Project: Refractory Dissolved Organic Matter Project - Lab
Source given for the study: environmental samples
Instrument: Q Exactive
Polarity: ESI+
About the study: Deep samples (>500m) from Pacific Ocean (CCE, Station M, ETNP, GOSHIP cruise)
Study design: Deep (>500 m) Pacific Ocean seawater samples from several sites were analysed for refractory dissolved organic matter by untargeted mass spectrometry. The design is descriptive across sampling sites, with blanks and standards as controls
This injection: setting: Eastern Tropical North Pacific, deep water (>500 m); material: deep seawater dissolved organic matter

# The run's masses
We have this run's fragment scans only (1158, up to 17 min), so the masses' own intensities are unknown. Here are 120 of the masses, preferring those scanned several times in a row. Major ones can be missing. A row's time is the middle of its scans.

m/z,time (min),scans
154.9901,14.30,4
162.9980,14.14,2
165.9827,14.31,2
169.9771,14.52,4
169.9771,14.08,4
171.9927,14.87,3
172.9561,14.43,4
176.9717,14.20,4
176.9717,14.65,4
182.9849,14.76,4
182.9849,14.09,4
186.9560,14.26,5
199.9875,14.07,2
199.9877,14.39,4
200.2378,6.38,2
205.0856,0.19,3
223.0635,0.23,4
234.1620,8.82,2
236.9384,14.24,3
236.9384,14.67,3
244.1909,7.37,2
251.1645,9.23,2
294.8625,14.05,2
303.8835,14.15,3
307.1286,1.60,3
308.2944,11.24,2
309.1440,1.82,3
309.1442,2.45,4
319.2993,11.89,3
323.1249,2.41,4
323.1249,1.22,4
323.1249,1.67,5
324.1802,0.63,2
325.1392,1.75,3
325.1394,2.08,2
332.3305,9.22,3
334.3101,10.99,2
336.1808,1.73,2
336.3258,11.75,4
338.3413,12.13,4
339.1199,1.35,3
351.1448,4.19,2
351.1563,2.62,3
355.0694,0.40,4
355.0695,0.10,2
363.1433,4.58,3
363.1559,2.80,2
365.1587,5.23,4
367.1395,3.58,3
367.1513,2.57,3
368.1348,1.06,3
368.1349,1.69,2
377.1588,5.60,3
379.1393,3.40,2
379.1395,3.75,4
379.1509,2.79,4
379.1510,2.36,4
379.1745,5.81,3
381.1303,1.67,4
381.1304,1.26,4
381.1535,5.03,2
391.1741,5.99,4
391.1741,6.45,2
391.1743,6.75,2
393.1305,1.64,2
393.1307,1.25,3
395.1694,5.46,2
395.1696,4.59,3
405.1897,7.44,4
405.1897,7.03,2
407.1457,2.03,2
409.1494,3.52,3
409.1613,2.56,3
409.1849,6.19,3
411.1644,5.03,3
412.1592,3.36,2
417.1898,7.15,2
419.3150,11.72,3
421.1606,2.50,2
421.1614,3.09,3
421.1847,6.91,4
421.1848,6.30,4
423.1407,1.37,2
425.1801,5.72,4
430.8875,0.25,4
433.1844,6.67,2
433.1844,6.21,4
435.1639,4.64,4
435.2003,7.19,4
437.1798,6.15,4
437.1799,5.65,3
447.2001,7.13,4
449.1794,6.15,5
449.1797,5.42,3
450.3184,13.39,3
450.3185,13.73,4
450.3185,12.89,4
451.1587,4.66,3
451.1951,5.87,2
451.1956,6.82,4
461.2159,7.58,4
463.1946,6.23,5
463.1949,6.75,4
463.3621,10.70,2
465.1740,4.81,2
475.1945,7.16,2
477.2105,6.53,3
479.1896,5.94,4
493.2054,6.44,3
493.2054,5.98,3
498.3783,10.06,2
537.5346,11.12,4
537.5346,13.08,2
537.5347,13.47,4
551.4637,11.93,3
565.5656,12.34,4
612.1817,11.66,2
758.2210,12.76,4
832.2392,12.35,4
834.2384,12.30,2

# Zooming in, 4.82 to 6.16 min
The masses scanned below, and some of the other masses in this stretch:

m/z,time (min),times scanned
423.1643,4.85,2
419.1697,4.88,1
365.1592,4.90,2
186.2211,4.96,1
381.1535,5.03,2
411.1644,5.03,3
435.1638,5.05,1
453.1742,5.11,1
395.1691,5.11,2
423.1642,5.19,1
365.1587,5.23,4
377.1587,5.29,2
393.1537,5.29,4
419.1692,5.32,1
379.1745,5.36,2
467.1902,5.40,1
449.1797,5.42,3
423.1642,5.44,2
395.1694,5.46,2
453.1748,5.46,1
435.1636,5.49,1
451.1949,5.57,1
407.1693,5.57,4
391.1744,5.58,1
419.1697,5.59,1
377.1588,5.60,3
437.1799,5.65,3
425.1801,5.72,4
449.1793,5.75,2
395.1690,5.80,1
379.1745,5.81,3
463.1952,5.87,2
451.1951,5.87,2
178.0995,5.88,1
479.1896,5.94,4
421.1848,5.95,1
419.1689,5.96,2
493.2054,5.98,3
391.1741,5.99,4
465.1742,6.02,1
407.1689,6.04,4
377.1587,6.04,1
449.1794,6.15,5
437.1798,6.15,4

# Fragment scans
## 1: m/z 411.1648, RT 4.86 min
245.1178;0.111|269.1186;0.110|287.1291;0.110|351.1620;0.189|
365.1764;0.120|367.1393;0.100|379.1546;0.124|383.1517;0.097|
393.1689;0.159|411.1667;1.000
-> Formula: undetermined. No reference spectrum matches.

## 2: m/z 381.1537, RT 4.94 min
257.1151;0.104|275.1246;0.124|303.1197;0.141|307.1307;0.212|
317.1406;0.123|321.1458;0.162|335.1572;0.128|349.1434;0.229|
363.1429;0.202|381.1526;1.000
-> Ion C19H25O8+, likely [M+H]+ of C19H24O8; structure open.

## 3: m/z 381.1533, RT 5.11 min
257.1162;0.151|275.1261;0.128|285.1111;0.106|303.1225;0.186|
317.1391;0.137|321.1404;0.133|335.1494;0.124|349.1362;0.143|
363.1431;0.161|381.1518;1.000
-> Ion C19H25O8+, likely [M+H]+ of C19H24O8; structure open. (p = 0.90).
Annotated peaks: 257.1162 = C16H17O3+; 275.1261 = C16H19O4+; 285.1111 = C17H17O4+; 303.1225 = C17H19O5+; 363.1431 = C19H23O7+; 381.1518 = C19H25O8+ (precursor)

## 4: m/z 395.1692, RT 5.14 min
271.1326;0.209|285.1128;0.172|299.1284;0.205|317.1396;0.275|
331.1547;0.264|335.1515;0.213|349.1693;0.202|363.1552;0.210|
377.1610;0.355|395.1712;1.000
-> Formula: undetermined. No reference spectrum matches.

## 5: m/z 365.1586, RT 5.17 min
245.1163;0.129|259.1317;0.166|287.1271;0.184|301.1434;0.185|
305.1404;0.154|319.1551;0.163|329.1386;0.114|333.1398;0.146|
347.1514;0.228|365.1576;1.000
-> Ion C19H25O7+, likely [M+H]+ of C19H24O7; structure open. (p = 0.96).
Annotated peaks: 245.1163 = C15H17O3+; 259.1317 = C16H19O3+; 287.1271 = C17H19O4+; 301.1434 = C18H21O4+; 365.1576 = C19H25O7+ (precursor)

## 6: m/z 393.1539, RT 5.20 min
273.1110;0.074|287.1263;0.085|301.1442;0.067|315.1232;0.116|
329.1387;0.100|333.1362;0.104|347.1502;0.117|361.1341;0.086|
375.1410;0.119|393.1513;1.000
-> The ion is C20H25O8+. A better scan would help confirm this.

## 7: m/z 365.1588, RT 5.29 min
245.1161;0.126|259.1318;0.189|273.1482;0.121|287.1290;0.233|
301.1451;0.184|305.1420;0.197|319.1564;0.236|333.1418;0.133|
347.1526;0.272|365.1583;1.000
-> Ion C19H25O7+, likely [M+H]+ of C19H24O7; structure open.

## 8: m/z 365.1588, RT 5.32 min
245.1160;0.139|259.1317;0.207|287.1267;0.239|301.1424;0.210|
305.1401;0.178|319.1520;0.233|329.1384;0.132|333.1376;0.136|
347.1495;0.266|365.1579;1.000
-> Ion C19H25O7+, likely [M+H]+ of C19H24O7; structure open. (p = 0.96).
Annotated peaks: 245.1160 = C15H17O3+; 259.1317 = C16H19O3+; 287.1267 = C17H19O4+; 301.1424 = C18H21O4+; 319.1520 = C18H23O5+; 329.1384 = C19H21O5+; 365.1579 = C19H25O7+ (precursor)

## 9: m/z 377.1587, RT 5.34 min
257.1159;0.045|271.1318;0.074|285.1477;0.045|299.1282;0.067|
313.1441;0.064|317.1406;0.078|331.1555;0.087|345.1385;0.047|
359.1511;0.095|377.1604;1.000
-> Formula: undetermined. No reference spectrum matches.

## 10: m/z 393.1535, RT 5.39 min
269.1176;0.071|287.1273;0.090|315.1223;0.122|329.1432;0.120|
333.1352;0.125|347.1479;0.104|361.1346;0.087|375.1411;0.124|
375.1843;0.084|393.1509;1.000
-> The ion is C20H25O8+. A better scan would help confirm this.

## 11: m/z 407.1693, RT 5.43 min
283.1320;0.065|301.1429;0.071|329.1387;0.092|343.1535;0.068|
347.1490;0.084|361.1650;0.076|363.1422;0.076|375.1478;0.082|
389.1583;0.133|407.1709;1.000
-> Mass differences fit H2O to 389.1583, CH2O2 + H2O to 343.1535. Tentative formulas, best first: C22H23N4O4+, score 0.14. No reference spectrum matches.

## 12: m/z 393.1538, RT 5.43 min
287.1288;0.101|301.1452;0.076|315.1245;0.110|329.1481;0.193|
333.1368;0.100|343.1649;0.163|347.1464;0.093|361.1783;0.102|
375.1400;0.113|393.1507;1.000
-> Ion C20H25O8+, likely [M+H]+ of C20H24O8; structure open.

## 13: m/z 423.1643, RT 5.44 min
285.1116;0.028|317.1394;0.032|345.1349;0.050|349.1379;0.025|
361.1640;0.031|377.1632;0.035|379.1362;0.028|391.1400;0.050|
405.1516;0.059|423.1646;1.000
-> The ion is C21H27O9+. (p = 0.96).
Annotated peaks: 285.1116 = C17H17O4+; 361.1640 = C20H25O6+; 379.1362 = C19H23O8+; 405.1516 = C21H25O8+; 423.1646 = C21H27O9+ (precursor)

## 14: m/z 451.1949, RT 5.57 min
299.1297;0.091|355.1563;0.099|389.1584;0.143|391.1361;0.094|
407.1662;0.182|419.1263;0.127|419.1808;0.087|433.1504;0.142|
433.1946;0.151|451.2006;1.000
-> Best ion formula, uncertain: C23H31O9+.

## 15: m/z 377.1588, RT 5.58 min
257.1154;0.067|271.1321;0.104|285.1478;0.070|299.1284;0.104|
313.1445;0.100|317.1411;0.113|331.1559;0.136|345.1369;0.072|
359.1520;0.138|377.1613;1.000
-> Formula: undetermined. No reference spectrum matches.

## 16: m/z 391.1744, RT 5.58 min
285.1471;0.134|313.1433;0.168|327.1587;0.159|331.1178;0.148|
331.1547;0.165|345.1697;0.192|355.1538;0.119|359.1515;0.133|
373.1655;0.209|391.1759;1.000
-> Mass differences fit 2 H2O to 355.1538, CH2O2 + H2O to 327.1587. Tentative formulas, best first: C22H23N4O3+, score 0.15. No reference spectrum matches.

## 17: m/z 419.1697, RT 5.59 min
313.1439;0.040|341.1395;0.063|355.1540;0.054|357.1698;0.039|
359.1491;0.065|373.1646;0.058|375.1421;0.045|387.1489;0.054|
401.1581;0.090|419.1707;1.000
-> The ion is C22H27O8+. A better scan would help confirm this.

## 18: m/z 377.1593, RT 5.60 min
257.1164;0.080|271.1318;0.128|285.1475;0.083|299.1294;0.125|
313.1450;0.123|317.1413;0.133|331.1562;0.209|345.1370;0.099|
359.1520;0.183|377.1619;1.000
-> Formula: undetermined. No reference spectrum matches.

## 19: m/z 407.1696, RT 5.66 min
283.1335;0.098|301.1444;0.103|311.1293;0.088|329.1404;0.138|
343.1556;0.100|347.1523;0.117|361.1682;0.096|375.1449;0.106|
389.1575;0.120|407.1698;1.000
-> Ion C21H27O8+, likely [M+H]+ of C21H26O8; structure open.

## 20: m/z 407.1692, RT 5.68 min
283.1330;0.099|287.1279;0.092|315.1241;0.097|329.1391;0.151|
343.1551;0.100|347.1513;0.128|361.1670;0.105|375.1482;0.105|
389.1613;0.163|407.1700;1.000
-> Best ion formula, uncertain: C21H27O8+. A better scan would help confirm this.

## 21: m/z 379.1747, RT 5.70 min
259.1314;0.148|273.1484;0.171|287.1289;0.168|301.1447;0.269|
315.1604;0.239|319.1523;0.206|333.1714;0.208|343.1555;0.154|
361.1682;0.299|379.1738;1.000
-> The ion is C20H27O7+. A better scan would help confirm this.

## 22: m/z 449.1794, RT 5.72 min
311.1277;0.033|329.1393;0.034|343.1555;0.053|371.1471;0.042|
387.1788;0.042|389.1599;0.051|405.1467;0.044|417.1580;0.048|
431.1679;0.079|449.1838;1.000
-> Mass differences fit H2O to 431.1679. Tentative formulas, best first: C20H31N2NaO6P+, score 0.28; C24H25N4O5+, score 0.13. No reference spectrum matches.

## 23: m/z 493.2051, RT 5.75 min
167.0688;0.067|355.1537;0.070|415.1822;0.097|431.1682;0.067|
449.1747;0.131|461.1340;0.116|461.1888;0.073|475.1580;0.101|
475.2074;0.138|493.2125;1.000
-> Best ion formula, uncertain: C25H33O10+. A better scan would help confirm this.

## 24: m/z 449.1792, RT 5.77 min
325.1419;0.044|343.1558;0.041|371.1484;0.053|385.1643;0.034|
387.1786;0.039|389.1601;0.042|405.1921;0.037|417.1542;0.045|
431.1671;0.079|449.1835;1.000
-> Mass differences fit H2O to 431.1671. Formula: undetermined. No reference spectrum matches.

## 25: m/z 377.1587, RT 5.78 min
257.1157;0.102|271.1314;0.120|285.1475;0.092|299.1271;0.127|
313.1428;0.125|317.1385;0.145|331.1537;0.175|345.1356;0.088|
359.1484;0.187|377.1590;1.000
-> Ion C20H25O7+, likely [M+H]+ of C20H24O7; structure open. (p = 0.81).
Annotated peaks: 257.1157 = C16H17O3+; 271.1314 = C17H19O3+; 285.1475 = C18H21O3+; 299.1271 = C18H19O4+; 313.1428 = C19H21O4+; 331.1537 = C19H23O5+; 359.1484 = C20H23O6+; 377.1590 = C20H25O7+ (precursor)

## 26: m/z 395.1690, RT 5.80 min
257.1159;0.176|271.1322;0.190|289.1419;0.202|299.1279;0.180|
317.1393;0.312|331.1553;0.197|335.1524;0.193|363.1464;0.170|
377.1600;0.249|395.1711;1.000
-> Tentative formulas, best first: C21H23N4O4+, score 0.10. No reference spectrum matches.

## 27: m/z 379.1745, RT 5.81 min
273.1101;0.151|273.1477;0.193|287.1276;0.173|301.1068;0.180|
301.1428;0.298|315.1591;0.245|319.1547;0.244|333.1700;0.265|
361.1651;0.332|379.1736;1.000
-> Ion C20H27O7+, likely [M+H]+ of C20H26O7; structure open. (p = 0.96).
Annotated peaks: 273.1101 = C16H17O4+; 273.1477 = C17H21O3+; 287.1276 = C17H19O4+; 301.1068 = C17H17O5+; 301.1428 = C18H21O4+; 315.1591 = C19H23O4+; 379.1736 = C20H27O7+ (precursor)

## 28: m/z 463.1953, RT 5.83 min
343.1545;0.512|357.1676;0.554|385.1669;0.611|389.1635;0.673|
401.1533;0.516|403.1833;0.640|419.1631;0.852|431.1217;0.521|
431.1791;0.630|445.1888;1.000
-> The ion is C24H31O9+. A better scan would help confirm this.

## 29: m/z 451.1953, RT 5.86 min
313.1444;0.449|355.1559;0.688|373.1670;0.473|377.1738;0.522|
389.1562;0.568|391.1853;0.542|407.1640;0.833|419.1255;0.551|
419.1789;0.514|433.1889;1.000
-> Best ion formula, uncertain: C23H31O9+. A better scan would help confirm this.

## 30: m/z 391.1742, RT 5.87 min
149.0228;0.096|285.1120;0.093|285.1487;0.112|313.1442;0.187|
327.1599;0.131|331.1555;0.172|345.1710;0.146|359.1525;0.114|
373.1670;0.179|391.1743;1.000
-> The ion is C21H27O7+. A better scan would help confirm this.

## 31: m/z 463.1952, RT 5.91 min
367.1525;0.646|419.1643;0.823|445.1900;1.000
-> Best ion formula, uncertain: C24H31O9+.

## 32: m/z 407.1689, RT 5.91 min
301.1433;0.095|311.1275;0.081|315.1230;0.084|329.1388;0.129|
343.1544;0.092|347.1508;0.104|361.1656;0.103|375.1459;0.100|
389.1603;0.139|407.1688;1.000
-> Ion C21H27O8+, likely [M+H]+ of C21H26O8; structure open.

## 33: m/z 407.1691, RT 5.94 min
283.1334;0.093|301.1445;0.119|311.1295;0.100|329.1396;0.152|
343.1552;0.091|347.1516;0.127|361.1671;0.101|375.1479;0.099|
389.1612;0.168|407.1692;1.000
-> The ion is C21H27O8+. A better scan would help confirm this.

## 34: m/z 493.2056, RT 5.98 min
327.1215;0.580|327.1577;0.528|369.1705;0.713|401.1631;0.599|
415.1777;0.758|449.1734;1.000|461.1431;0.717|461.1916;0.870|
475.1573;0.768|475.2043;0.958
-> Best ion formula, uncertain: C25H33O10+. (p = 0.55).
Annotated peaks: 327.1215 = C19H19O5+; 327.1577 = C20H23O4+

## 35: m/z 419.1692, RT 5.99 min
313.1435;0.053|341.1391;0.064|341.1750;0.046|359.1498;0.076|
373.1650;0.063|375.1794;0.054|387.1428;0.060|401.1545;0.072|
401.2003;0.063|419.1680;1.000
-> Best ion formula, uncertain: C22H27O8+.

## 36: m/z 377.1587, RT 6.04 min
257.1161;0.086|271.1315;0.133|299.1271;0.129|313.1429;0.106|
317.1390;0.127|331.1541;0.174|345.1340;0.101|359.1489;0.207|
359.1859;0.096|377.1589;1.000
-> Ion C20H25O7+, likely [M+H]+ of C20H24O7; structure open. (p = 0.81).
Annotated peaks: 257.1161 = C16H17O3+; 271.1315 = C17H19O3+; 299.1271 = C18H19O4+; 313.1429 = C19H21O4+; 331.1541 = C19H23O5+; 359.1489 = C20H23O6+; 377.1589 = C20H25O7+ (precursor)

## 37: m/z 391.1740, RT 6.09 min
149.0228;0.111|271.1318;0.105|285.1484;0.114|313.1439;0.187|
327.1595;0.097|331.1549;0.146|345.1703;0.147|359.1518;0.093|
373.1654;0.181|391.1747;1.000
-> Ion C21H27O7+, likely [M+H]+ of C21H26O7; structure open.

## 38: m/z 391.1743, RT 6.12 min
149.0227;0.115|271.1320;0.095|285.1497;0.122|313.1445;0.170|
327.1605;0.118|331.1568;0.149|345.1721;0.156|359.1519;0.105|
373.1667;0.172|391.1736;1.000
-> The ion is C21H27O7+. A better scan would help confirm this.

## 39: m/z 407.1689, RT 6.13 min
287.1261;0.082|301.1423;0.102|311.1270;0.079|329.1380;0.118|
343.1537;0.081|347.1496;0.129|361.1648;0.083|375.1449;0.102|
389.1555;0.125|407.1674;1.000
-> Ion C21H27O8+, likely [M+H]+ of C21H26O8; structure open. (p = 0.87).
Annotated peaks: 287.1261 = C17H19O4+; 301.1423 = C18H21O4+; 311.1270 = C19H19O4+; 329.1380 = C19H21O5+; 343.1537 = C20H23O5+; 407.1674 = C21H27O8+ (precursor)

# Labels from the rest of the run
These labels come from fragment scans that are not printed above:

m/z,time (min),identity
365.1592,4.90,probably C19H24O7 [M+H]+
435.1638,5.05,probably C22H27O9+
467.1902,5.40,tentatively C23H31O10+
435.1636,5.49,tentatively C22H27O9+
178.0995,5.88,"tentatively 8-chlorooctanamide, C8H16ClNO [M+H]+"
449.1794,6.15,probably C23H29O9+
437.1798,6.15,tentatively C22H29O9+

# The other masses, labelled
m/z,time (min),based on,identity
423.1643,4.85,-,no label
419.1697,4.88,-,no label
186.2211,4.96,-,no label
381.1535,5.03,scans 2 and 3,probably C19H24O8 [M+H]+
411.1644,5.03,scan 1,no label
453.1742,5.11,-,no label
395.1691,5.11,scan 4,no label
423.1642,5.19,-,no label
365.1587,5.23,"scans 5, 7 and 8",probably C19H24O7 [M+H]+
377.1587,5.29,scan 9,no label
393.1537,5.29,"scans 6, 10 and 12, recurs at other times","probably C20H24O8 [M+H]+ (perhaps background, or a peak's tail)"
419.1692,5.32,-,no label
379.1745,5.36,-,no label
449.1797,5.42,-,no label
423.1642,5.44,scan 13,C21H27O9+
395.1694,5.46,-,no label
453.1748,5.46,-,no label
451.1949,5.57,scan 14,tentatively C23H31O9+
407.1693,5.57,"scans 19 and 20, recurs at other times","probably C21H26O8 [M+H]+ (perhaps background, or a peak's tail)"
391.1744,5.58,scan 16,no label
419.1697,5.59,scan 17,probably C22H27O8+
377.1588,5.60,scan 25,probably C20H24O7 [M+H]+
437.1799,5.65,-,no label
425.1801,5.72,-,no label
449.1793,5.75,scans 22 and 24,no label
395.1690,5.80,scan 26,no label
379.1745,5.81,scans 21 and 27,probably C20H26O7 [M+H]+
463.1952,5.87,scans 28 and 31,probably C24H31O9+
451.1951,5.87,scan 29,tentatively C23H31O9+
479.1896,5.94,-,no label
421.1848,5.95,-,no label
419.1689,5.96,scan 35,tentatively C22H27O8+
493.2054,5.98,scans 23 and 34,tentatively C25H33O10+
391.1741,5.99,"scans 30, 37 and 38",probably C21H26O7 [M+H]+
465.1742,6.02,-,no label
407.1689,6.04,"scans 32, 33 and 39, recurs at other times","probably C21H26O8 [M+H]+ (perhaps background, or a peak's tail)"
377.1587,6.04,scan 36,probably C20H24O7 [M+H]+